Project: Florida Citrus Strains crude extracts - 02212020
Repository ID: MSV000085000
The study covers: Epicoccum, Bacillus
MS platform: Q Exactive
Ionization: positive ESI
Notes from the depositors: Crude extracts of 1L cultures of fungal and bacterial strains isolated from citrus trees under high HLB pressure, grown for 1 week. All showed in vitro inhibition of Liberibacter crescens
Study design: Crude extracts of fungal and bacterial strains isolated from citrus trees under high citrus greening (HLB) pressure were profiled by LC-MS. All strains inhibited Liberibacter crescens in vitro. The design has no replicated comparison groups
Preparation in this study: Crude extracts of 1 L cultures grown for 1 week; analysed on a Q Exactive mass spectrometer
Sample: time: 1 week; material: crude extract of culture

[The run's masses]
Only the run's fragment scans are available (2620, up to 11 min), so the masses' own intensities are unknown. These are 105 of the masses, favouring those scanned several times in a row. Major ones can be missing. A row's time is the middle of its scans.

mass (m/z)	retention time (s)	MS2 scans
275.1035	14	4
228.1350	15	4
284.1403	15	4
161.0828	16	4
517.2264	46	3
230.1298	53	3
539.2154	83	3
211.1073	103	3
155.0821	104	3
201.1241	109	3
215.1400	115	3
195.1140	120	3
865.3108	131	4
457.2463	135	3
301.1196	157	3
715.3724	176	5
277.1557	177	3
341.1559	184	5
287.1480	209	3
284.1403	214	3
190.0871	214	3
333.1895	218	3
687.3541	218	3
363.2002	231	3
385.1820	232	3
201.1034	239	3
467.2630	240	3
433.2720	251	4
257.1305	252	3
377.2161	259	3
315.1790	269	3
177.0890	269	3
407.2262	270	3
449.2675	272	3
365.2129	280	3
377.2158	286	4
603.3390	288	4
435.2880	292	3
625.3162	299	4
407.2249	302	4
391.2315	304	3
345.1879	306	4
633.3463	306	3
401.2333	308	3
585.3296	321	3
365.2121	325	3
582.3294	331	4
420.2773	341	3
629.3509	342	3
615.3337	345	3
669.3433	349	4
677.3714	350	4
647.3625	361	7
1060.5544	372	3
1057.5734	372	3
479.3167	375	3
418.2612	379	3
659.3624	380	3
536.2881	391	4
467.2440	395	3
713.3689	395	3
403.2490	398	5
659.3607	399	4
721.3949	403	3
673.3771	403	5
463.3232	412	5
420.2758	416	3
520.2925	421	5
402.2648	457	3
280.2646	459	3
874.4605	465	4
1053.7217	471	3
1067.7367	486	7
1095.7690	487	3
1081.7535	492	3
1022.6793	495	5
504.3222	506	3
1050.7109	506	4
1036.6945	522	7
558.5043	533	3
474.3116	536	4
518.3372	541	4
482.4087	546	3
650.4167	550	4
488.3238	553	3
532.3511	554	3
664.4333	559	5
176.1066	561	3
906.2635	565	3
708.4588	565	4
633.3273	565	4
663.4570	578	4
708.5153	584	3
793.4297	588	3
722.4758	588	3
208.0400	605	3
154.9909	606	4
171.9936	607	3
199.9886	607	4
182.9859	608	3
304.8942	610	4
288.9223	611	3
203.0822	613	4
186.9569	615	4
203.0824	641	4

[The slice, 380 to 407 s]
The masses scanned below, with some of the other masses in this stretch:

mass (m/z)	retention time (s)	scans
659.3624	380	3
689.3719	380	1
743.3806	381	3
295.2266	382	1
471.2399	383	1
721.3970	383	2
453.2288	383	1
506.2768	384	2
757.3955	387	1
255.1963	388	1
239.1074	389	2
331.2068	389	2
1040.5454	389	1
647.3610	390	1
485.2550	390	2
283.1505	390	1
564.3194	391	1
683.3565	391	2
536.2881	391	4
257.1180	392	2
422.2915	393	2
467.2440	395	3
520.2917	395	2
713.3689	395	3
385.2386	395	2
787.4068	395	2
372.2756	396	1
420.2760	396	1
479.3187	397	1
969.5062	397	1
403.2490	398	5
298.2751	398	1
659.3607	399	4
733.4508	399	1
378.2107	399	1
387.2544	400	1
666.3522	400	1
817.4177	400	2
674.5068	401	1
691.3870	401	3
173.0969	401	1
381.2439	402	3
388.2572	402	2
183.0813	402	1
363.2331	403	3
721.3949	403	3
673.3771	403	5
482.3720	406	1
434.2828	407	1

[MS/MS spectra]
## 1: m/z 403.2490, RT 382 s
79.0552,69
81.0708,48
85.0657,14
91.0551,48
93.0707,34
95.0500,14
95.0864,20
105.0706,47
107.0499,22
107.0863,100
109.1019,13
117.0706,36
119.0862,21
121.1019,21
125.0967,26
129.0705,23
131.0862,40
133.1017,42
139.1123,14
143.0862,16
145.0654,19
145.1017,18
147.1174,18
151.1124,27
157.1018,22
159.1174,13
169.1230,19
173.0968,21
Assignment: Likely formula C24H34O5 ([M+H]+, ion C24H35O5+). Estimated probability 0.88.
Peaks: 79.0552 = C6H7+ | 81.0708 = C6H9+ | 85.0657 = C5H9O+ | 91.0551 = C7H7+ | 93.0707 = C7H9+ | 95.0500 = C6H7O+ | 95.0864 = C7H11+ | 105.0706 = C8H9+ | 107.0499 = C7H7O+ | 107.0863 = C8H11+ | 109.1019 = C8H13+ | 117.0706 = C9H9+ | 119.0862 = C9H11+ | 121.1019 = C9H13+ | 125.0967 = C8H13O+ | 129.0705 = C10H9+ | 131.0862 = C10H11+ | 133.1017 = C10H13+ | 139.1123 = C9H15O+ | 143.0862 = C11H11+ | 145.0654 = C10H9O+ | 145.1017 = C11H13+ | 147.1174 = C11H15+ | 151.1124 = C10H15O+ | 157.1018 = C12H13+ | 159.1174 = C12H15+ | 169.1230 = C10H17O2+ | 173.0968 = C12H13O+
Chance of each structure for C24H34O5 [M+H]+: Macrolactin A, CC1CCCC=CC=CC(O)CC(O)CC=CC=CC(O)CC=CC=CC(=O)O1 (16%) | other (84%)

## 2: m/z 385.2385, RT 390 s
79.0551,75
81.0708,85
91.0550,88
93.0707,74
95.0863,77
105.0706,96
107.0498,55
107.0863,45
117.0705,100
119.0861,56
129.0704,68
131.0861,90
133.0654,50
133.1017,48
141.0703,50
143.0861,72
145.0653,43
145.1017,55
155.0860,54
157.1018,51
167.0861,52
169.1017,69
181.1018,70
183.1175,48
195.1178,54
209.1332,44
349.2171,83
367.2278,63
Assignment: Composition C24H33O4+; not identified further. Estimated probability 1.00.
Peaks: 79.0551 = C6H7+ | 81.0708 = C6H9+ | 91.0550 = C7H7+ | 93.0707 = C7H9+ | 95.0863 = C7H11+ | 105.0706 = C8H9+ | 107.0498 = C7H7O+ | 107.0863 = C8H11+ | 117.0705 = C9H9+ | 119.0861 = C9H11+ | 129.0704 = C10H9+ | 131.0861 = C10H11+ | 133.0654 = C9H9O+ | 133.1017 = C10H13+ | 141.0703 = C11H9+ | 143.0861 = C11H11+ | 145.0653 = C10H9O+ | 145.1017 = C11H13+ | 155.0860 = C12H11+ | 157.1018 = C12H13+ | 167.0861 = C13H11+ | 169.1017 = C13H13+ | 181.1018 = C14H13+ | 183.1175 = C14H15+ | 195.1178 = C15H15+ | 209.1332 = C16H17+ | 349.2171 = C24H29O2+ (loss of 2 H2O) | 367.2278 = C24H31O3+ (loss of H2O)

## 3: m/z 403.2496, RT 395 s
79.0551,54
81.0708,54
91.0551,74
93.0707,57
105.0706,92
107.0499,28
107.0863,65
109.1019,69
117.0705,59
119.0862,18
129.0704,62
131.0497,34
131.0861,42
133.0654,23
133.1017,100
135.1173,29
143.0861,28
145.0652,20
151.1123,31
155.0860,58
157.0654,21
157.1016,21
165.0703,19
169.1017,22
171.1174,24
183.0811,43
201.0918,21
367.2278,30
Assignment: Likely formula C24H34O5 ([M+H]+, ion C24H35O5+). Estimated probability 0.89.
Peaks: 79.0551 = C6H7+ | 81.0708 = C6H9+ | 91.0551 = C7H7+ | 93.0707 = C7H9+ | 105.0706 = C8H9+ | 107.0499 = C7H7O+ | 107.0863 = C8H11+ | 109.1019 = C8H13+ | 117.0705 = C9H9+ | 119.0862 = C9H11+ | 129.0704 = C10H9+ | 131.0497 = C9H7O+ | 131.0861 = C10H11+ | 133.0654 = C9H9O+ | 133.1017 = C10H13+ | 135.1173 = C10H15+ | 143.0861 = C11H11+ | 145.0652 = C10H9O+ | 151.1123 = C10H15O+ | 155.0860 = C12H11+ | 157.0654 = C11H9O+ | 157.1016 = C12H13+ | 165.0703 = C13H9+ | 169.1017 = C13H13+ | 171.1174 = C13H15+ | 183.0811 = C13H11O+ | 201.0918 = C13H13O2+ | 367.2278 = C24H31O3+ (loss of 2 H2O)
Chance of each structure for C24H34O5 [M+H]+: Macrolactin A, CC1CCCC=CC=CC(O)CC(O)CC=CC=CC(O)CC=CC=CC(=O)O1 (16%) | other (84%)

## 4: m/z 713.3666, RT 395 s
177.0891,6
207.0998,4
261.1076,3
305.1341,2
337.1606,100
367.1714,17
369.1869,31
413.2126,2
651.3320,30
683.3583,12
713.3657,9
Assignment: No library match. Tentative formulas, best first: C41H54NaO9+ 0.15. Neutral losses: CH2O to 683.3583.

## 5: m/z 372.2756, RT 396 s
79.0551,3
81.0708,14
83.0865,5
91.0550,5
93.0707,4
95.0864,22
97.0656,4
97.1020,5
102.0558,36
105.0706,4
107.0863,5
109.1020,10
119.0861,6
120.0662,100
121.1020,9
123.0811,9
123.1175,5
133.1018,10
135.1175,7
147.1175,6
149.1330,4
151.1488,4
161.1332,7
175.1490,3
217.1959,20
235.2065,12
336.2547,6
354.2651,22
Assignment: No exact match. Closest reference: FA 14:1 amide of threonine ([M+H]+ 328.2482), shifted by +44.0262 (+C2H4O). Likely C20H37NO5, observed as [M+H]+. The link is tentative.
Peaks: 79.0551 = C6H7+ | 81.0708 = C6H9+ | 83.0865 = C6H11+ | 91.0550 = C7H7+ | 93.0707 = C7H9+ | 95.0864 = C7H11+ | 97.0656 = C6H9O+ | 97.1020 = C7H13+ | 102.0558 = C4H8NO2+ | 107.0863 = C8H11+ | 109.1020 = C8H13+ | 119.0861 = C9H11+ | 120.0662 = C4H10NO3+ | 121.1020 = C9H13+ | 123.0811 = C8H11O+ | 123.1175 = C9H15+ | 135.1175 = C10H15+ | 149.1330 = C11H17+ | 235.2065 = C16H27O+ | 336.2547 = C20H34NO3+ (loss of 2 H2O) | 354.2651 = C20H36NO4+ (loss of H2O)

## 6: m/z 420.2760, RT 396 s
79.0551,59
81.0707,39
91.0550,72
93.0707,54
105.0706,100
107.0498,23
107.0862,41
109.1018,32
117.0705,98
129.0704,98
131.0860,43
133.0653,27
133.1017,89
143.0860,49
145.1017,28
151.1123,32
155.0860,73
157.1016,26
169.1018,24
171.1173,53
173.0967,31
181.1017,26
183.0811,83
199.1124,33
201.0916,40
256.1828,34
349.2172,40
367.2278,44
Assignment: This mass peaks at the same time as that of scan 1, and the two masses fit one molecule, C24H34O5, as [M+H]+ there and [M+NH4]+ here. So this ion is probably C24H38NO5+.
Peaks: 79.0551 = C6H7+ | 81.0707 = C6H9+ | 91.0550 = C7H7+ | 93.0707 = C7H9+ | 105.0706 = C8H9+ | 107.0498 = C7H7O+ | 107.0862 = C8H11+ | 109.1018 = C8H13+ | 117.0705 = C9H9+ | 129.0704 = C10H9+ | 131.0860 = C10H11+ | 133.0653 = C9H9O+ | 133.1017 = C10H13+ | 143.0860 = C11H11+ | 145.1017 = C11H13+ | 151.1123 = C10H15O+ | 155.0860 = C12H11+ | 157.1016 = C12H13+ | 169.1018 = C13H13+ | 171.1173 = C13H15+ | 173.0967 = C12H13O+ | 181.1017 = C14H13+ | 183.0811 = C13H11O+ | 199.1124 = C14H15O+ | 201.0916 = C13H13O2+ | 256.1828 = C18H24O+• | 349.2172 = C24H29O2+ | 367.2278 = C24H31O3+ (loss of 2 H2O + NH3)

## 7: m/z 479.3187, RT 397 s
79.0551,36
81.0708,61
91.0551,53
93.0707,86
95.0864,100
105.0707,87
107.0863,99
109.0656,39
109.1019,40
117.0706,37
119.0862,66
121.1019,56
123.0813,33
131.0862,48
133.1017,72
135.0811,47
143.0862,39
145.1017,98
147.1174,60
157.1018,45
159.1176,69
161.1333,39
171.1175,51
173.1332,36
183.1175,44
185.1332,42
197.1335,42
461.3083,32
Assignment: Level 3: related to the [M+H]+ ion of terpestacin, CC1=CCC2(C)C(=O)C(=O)C(=C(C)CO)C2CCC(C)C(O)CCC(C)=CCC1, with +C6H4 (+76.0313 Da). Likely C31H42O4, observed as [M+H]+. Treat the relationship as a lead only.
Peaks: 79.0551 = C6H7+ | 81.0708 = C6H9+ | 91.0551 = C7H7+ | 93.0707 = C7H9+ | 95.0864 = C7H11+ | 105.0707 = C8H9+ | 107.0863 = C8H11+ | 109.1019 = C8H13+ | 117.0706 = C9H9+ | 119.0862 = C9H11+ | 121.1019 = C9H13+ | 123.0813 = C8H11O+ | 131.0862 = C10H11+ | 133.1017 = C10H13+ | 135.0811 = C9H11O+ | 143.0862 = C11H11+ | 145.1017 = C11H13+ | 147.1174 = C11H15+ | 157.1018 = C12H13+ | 159.1176 = C12H15+ | 161.1333 = C12H17+ | 171.1175 = C13H15+ | 173.1332 = C13H17+ | 183.1175 = C14H15+ | 185.1332 = C14H17+ | 197.1335 = C15H17+ | 461.3083 = C31H41O3+ (loss of H2O)

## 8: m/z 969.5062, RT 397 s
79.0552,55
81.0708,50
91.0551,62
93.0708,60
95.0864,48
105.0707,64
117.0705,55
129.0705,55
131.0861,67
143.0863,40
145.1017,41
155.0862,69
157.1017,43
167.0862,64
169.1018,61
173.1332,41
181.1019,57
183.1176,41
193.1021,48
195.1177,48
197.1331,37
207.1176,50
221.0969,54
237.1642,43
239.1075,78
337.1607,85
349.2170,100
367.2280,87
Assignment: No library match. Formula: undetermined. Low-mass fragments fit 173.1332 C13H17+, 169.1018 C13H13+, 157.1017 C12H13+, 155.0862 C12H11+, 145.1017 C11H13+, 143.0863 C11H11+, 131.0861 C10H11+, 129.0705 C10H9+, 117.0705 C9H9+, 105.0707 C8H9+, 95.0864 C7H11+, 93.0708 C7H9+, 91.0551 C7H7+, 81.0708 C6H9+, 79.0552 C6H7+. Commonly read as 91.0551 (benzyl or tropylium), though other structures fit.

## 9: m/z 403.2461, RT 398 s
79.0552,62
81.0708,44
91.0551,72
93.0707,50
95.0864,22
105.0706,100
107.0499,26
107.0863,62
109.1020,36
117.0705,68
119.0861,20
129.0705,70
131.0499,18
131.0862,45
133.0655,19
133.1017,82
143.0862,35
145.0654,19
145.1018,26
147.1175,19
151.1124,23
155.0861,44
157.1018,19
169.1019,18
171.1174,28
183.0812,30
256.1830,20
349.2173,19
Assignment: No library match. Tentative formulas, best first: C19H35N2O7+ 0.29. Low-mass fragments fit 171.1174 C13H15+, 169.1019 C13H13+, 157.1018 C12H13+, 155.0861 C12H11+, 151.1124 C10H15O+, 147.1175 C11H15+, 145.1018 C11H13+, 143.0862 C11H11+, 133.1017 C10H13+, 131.0862 C10H11+, 129.0705 C10H9+, 119.0861 C9H11+, 117.0705 C9H9+, 109.1020 C8H13+, 107.0863 C8H11+, 107.0499 C7H7O+, 105.0706 C8H9+, 95.0864 C7H11+, 93.0707 C7H9+, 91.0551 C7H7+, 81.0708 C6H9+, 79.0552 C6H7+. Commonly read as 91.0551 (benzyl or tropylium), though other structures fit.

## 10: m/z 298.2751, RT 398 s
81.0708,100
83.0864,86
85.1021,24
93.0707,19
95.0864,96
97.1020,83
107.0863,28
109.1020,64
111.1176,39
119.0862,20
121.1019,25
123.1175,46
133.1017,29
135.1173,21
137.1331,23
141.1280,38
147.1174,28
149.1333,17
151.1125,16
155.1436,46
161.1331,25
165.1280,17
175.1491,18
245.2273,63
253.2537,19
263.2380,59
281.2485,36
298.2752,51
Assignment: Composition C18H36NO2+; not identified further. Estimated probability 1.00.
Peaks: 81.0708 = C6H9+ | 83.0864 = C6H11+ | 85.1021 = C6H13+ | 93.0707 = C7H9+ | 95.0864 = C7H11+ | 97.1020 = C7H13+ | 107.0863 = C8H11+ | 109.1020 = C8H13+ | 111.1176 = C8H15+ | 119.0862 = C9H11+ | 121.1019 = C9H13+ | 123.1175 = C9H15+ | 133.1017 = C10H13+ | 135.1173 = C10H15+ | 137.1331 = C10H17+ | 141.1280 = C9H17O+ | 147.1174 = C11H15+ | 149.1333 = C11H17+ | 151.1125 = C10H15O+ | 155.1436 = C10H19O+ | 161.1331 = C12H17+ | 245.2273 = C18H29+ (loss of 2 H2O + NH3) | 253.2537 = C17H33O+ (loss of CH3NO) | 263.2380 = C18H31O+ (loss of H2O + NH3) | 281.2485 = C18H33O2+ (loss of NH3) | 298.2752 = precursor

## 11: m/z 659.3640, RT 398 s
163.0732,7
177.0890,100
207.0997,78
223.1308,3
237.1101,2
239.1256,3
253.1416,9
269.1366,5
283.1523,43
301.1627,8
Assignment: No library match. Tentative formulas, best first: C31H56NaO13+ 0.27.

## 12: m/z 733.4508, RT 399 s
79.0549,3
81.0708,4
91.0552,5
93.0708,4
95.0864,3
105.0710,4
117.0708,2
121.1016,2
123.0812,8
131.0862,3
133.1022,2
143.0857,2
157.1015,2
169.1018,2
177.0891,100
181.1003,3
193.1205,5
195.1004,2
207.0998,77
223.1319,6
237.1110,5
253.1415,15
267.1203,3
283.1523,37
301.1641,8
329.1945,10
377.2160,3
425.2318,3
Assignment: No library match. Tentative formulas, best first: C39H66NaO11+ 0.19. Low-mass fragments fit 123.0812 C8H11O+.

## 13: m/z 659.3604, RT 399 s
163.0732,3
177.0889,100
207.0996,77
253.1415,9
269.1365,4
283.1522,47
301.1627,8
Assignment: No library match. Tentative formulas, best first: C38H52NaO8+ 0.09.

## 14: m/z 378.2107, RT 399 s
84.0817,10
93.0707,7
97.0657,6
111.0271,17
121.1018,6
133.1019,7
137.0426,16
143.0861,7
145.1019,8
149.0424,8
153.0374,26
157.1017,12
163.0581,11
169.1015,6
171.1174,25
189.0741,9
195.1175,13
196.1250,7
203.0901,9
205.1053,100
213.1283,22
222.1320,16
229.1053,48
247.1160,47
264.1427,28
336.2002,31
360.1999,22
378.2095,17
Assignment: Likely formula C21H31NO3S ([M+H]+, ion C21H32NO3S+). Estimated probability 0.80.
Peaks: 84.0817 = C5H10N+ | 93.0707 = C7H9+ | 97.0657 = C6H9O+ | 111.0271 = C6H7S+ | 121.1018 = C9H13+ | 133.1019 = C10H13+ | 137.0426 = C8H9S+ | 143.0861 = C11H11+ | 145.1019 = C11H13+ | 149.0424 = C9H9S+ | 153.0374 = C8H9OS+ | 157.1017 = C12H13+ | 163.0581 = C10H11S+ | 169.1015 = C13H13+ | 171.1174 = C13H15+ | 189.0741 = C12H13S+ | 195.1175 = C15H15+ | 203.0901 = C13H15S+ | 205.1053 = C13H17S+ | 213.1283 = C15H17O+ | 222.1320 = C13H20NS+ | 229.1053 = C15H17S+ | 247.1160 = C15H19OS+ | 264.1427 = C15H22NOS+ | 336.2002 = C19H30NO2S+ (loss of C2H2O) | 360.1999 = C21H30NO2S+ (loss of H2O) | 378.2095 = precursor

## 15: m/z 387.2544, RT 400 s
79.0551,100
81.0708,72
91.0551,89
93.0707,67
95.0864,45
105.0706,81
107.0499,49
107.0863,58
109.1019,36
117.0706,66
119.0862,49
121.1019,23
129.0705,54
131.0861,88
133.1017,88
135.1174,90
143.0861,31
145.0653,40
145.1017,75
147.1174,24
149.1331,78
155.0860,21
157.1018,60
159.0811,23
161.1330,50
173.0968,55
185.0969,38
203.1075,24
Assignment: Composition C24H35O4+; not identified further. Estimated probability 1.00.
Peaks: 79.0551 = C6H7+ | 81.0708 = C6H9+ | 91.0551 = C7H7+ | 93.0707 = C7H9+ | 95.0864 = C7H11+ | 105.0706 = C8H9+ | 107.0499 = C7H7O+ | 107.0863 = C8H11+ | 109.1019 = C8H13+ | 117.0706 = C9H9+ | 119.0862 = C9H11+ | 121.1019 = C9H13+ | 129.0705 = C10H9+ | 131.0861 = C10H11+ | 133.1017 = C10H13+ | 135.1174 = C10H15+ | 143.0861 = C11H11+ | 145.0653 = C10H9O+ | 145.1017 = C11H13+ | 147.1174 = C11H15+ | 149.1331 = C11H17+ | 155.0860 = C12H11+ | 157.1018 = C12H13+ | 159.0811 = C11H11O+ | 161.1330 = C12H17+ | 173.0968 = C12H13O+ | 185.0969 = C13H13O+ | 203.1075 = C13H15O2+

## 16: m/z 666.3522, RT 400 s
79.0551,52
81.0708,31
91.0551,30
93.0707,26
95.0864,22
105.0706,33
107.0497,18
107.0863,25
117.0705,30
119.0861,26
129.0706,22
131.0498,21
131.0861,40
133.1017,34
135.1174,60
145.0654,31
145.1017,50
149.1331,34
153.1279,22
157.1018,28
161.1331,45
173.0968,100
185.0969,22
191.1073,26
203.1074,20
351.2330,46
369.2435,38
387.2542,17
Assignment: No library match. Tentative formulas, best first: C34H52NO12+ 0.31. Low-mass fragments fit 161.1331 C12H17+, 157.1018 C12H13+, 153.1279 C10H17O+, 149.1331 C11H17+, 145.1017 C11H13+, 135.1174 C10H15+, 133.1017 C10H13+, 131.0861 C10H11+, 129.0706 C10H9+, 119.0861 C9H11+, 117.0705 C9H9+, 107.0863 C8H11+, 107.0497 C7H7O+, 105.0706 C8H9+, 95.0864 C7H11+, 93.0707 C7H9+, 91.0551 C7H7+, 81.0708 C6H9+, 79.0551 C6H7+. Commonly read as 91.0551 (benzyl or tropylium), though other structures fit.

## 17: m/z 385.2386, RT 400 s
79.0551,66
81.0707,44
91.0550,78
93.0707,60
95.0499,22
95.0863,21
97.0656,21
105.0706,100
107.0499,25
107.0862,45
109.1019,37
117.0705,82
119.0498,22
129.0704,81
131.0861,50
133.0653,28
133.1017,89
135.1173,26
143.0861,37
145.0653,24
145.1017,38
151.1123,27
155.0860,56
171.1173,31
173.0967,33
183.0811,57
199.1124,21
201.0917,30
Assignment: Composition C24H33O4+; not identified further. Estimated probability 1.00.
Peaks: 79.0551 = C6H7+ | 81.0707 = C6H9+ | 91.0550 = C7H7+ | 93.0707 = C7H9+ | 95.0499 = C6H7O+ | 95.0863 = C7H11+ | 97.0656 = C6H9O+ | 105.0706 = C8H9+ | 107.0499 = C7H7O+ | 107.0862 = C8H11+ | 109.1019 = C8H13+ | 117.0705 = C9H9+ | 119.0498 = C8H7O+ | 129.0704 = C10H9+ | 131.0861 = C10H11+ | 133.0653 = C9H9O+ | 133.1017 = C10H13+ | 135.1173 = C10H15+ | 143.0861 = C11H11+ | 145.0653 = C10H9O+ | 145.1017 = C11H13+ | 151.1123 = C10H15O+ | 155.0860 = C12H11+ | 171.1173 = C13H15+ | 173.0967 = C12H13O+ | 183.0811 = C13H11O+ | 199.1124 = C14H15O+ | 201.0917 = C13H13O2+
Chance of each structure for C24H34O5 [M+H-H2O]+: macrolactin F, CC1CCCC=CCCC(=O)CC(O)CC=CC=CC(O)CC=CC=CC(=O)O1 (18%) | CCC1CCCC(O)C(C)C(=O)C=CC=CCC(O)CC=CC=CC=CC(=O)O1 (5%) | other (77%)

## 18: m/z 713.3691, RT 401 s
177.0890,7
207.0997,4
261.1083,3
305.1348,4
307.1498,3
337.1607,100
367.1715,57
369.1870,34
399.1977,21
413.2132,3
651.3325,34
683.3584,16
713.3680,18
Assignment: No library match. Tentative formulas, best first: C41H54NaO9+ 0.41. Neutral losses: CH2O to 683.3584.

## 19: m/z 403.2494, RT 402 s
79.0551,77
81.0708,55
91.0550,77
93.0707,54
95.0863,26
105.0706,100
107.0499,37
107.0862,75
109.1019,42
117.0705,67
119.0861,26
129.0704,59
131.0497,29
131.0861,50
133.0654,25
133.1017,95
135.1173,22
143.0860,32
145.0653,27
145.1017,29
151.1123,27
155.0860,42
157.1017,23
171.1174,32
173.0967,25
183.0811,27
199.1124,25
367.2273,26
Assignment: Likely formula C24H34O5 ([M+H]+, ion C24H35O5+). Estimated probability 0.89.
Peaks: 79.0551 = C6H7+ | 81.0708 = C6H9+ | 91.0550 = C7H7+ | 93.0707 = C7H9+ | 95.0863 = C7H11+ | 105.0706 = C8H9+ | 107.0499 = C7H7O+ | 107.0862 = C8H11+ | 109.1019 = C8H13+ | 117.0705 = C9H9+ | 119.0861 = C9H11+ | 129.0704 = C10H9+ | 131.0497 = C9H7O+ | 131.0861 = C10H11+ | 133.0654 = C9H9O+ | 133.1017 = C10H13+ | 135.1173 = C10H15+ | 143.0860 = C11H11+ | 145.0653 = C10H9O+ | 145.1017 = C11H13+ | 151.1123 = C10H15O+ | 155.0860 = C12H11+ | 157.1017 = C12H13+ | 171.1174 = C13H15+ | 173.0967 = C12H13O+ | 183.0811 = C13H11O+ | 199.1124 = C14H15O+ | 367.2273 = C24H31O3+ (loss of 2 H2O)
Chance of each structure for C24H34O5 [M+H]+: Macrolactin A, CC1CCCC=CC=CC(O)CC(O)CC=CC=CC(O)CC=CC=CC(=O)O1 (16%) | other (84%)

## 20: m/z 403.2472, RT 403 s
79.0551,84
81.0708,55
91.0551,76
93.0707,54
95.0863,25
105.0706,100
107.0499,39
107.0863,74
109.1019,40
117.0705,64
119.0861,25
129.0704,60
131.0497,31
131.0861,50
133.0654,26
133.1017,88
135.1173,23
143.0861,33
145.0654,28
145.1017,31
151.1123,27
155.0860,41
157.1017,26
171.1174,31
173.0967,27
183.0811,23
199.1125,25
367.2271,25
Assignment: Likely formula C24H34O5 ([M+H]+, ion C24H35O5+). Estimated probability 0.89.
Peaks: 79.0551 = C6H7+ | 81.0708 = C6H9+ | 91.0551 = C7H7+ | 93.0707 = C7H9+ | 95.0863 = C7H11+ | 105.0706 = C8H9+ | 107.0499 = C7H7O+ | 107.0863 = C8H11+ | 109.1019 = C8H13+ | 117.0705 = C9H9+ | 119.0861 = C9H11+ | 129.0704 = C10H9+ | 131.0497 = C9H7O+ | 131.0861 = C10H11+ | 133.0654 = C9H9O+ | 133.1017 = C10H13+ | 135.1173 = C10H15+ | 143.0861 = C11H11+ | 145.0654 = C10H9O+ | 145.1017 = C11H13+ | 151.1123 = C10H15O+ | 155.0860 = C12H11+ | 157.1017 = C12H13+ | 171.1174 = C13H15+ | 173.0967 = C12H13O+ | 183.0811 = C13H11O+ | 199.1125 = C14H15O+ | 367.2271 = C24H31O3+ (loss of 2 H2O)
Chance of each structure for C24H34O5 [M+H]+: Macrolactin A, CC1CCCC=CC=CC(O)CC(O)CC=CC=CC(O)CC=CC=CC(=O)O1 (16%) | other (84%)

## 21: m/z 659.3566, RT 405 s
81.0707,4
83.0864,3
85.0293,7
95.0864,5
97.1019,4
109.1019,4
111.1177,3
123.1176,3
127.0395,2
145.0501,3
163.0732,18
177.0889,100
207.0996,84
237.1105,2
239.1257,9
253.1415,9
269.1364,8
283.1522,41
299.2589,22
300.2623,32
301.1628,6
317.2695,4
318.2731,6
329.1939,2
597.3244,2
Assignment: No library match. Tentative formulas, best first: C38H52NaO8+ 0.09. Low-mass fragments fit 85.0293 C4H5O2+.

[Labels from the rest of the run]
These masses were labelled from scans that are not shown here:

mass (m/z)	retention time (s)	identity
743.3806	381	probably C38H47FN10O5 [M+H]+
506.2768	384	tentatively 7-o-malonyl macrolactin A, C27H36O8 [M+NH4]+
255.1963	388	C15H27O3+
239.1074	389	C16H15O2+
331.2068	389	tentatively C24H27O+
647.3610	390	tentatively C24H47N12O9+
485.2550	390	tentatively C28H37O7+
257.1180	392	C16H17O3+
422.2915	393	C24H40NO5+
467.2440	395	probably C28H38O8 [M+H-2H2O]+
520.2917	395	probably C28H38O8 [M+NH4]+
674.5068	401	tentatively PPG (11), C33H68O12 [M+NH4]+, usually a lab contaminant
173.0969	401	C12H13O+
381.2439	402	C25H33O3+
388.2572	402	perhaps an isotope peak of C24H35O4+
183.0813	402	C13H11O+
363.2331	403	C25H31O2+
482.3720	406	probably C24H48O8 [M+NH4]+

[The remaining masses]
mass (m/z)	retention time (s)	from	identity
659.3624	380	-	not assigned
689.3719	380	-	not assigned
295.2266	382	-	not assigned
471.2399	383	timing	probably [M+H-H2O]+ of the molecule that gives 506.2768 (tentatively 7-o-malonyl macrolactin A)
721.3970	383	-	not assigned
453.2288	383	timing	probably [M+H-2H2O]+ of the molecule that gives 506.2768 (tentatively 7-o-malonyl macrolactin A)
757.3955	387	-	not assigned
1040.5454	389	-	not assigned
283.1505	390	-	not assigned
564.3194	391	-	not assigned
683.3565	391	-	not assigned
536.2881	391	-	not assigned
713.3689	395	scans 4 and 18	not assigned
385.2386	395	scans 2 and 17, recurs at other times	C24H33O4+ (perhaps background, or a peak's tail)
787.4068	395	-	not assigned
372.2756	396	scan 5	probably C20H37NO5 [M+H]+
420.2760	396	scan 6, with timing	probably [M+NH4]+ of the molecule that gives 403.2490 (C24H34O5)
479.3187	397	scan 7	probably C31H42O4 [M+H]+
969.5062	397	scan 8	not assigned
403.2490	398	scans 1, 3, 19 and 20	probably C24H34O5 [M+H]+
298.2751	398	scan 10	C18H36NO2+
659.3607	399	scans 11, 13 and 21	not assigned
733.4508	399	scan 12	not assigned
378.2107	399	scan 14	probably C21H31NO3S [M+H]+
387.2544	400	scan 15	C24H35O4+
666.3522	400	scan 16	not assigned
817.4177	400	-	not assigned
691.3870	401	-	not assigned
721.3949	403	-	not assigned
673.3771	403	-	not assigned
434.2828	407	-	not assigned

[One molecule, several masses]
- At 384 s, 3 masses probably come from one molecule, tentatively 7-o-malonyl macrolactin A (C27H36O8): 506.2768 [M+NH4]+, 471.2399 [M+H-H2O]+ and 453.2288 [M+H-2H2O]+.
- At 398 s, 2 masses probably come from one molecule, C24H34O5: 403.2490 [M+H]+ and 420.2760 [M+NH4]+.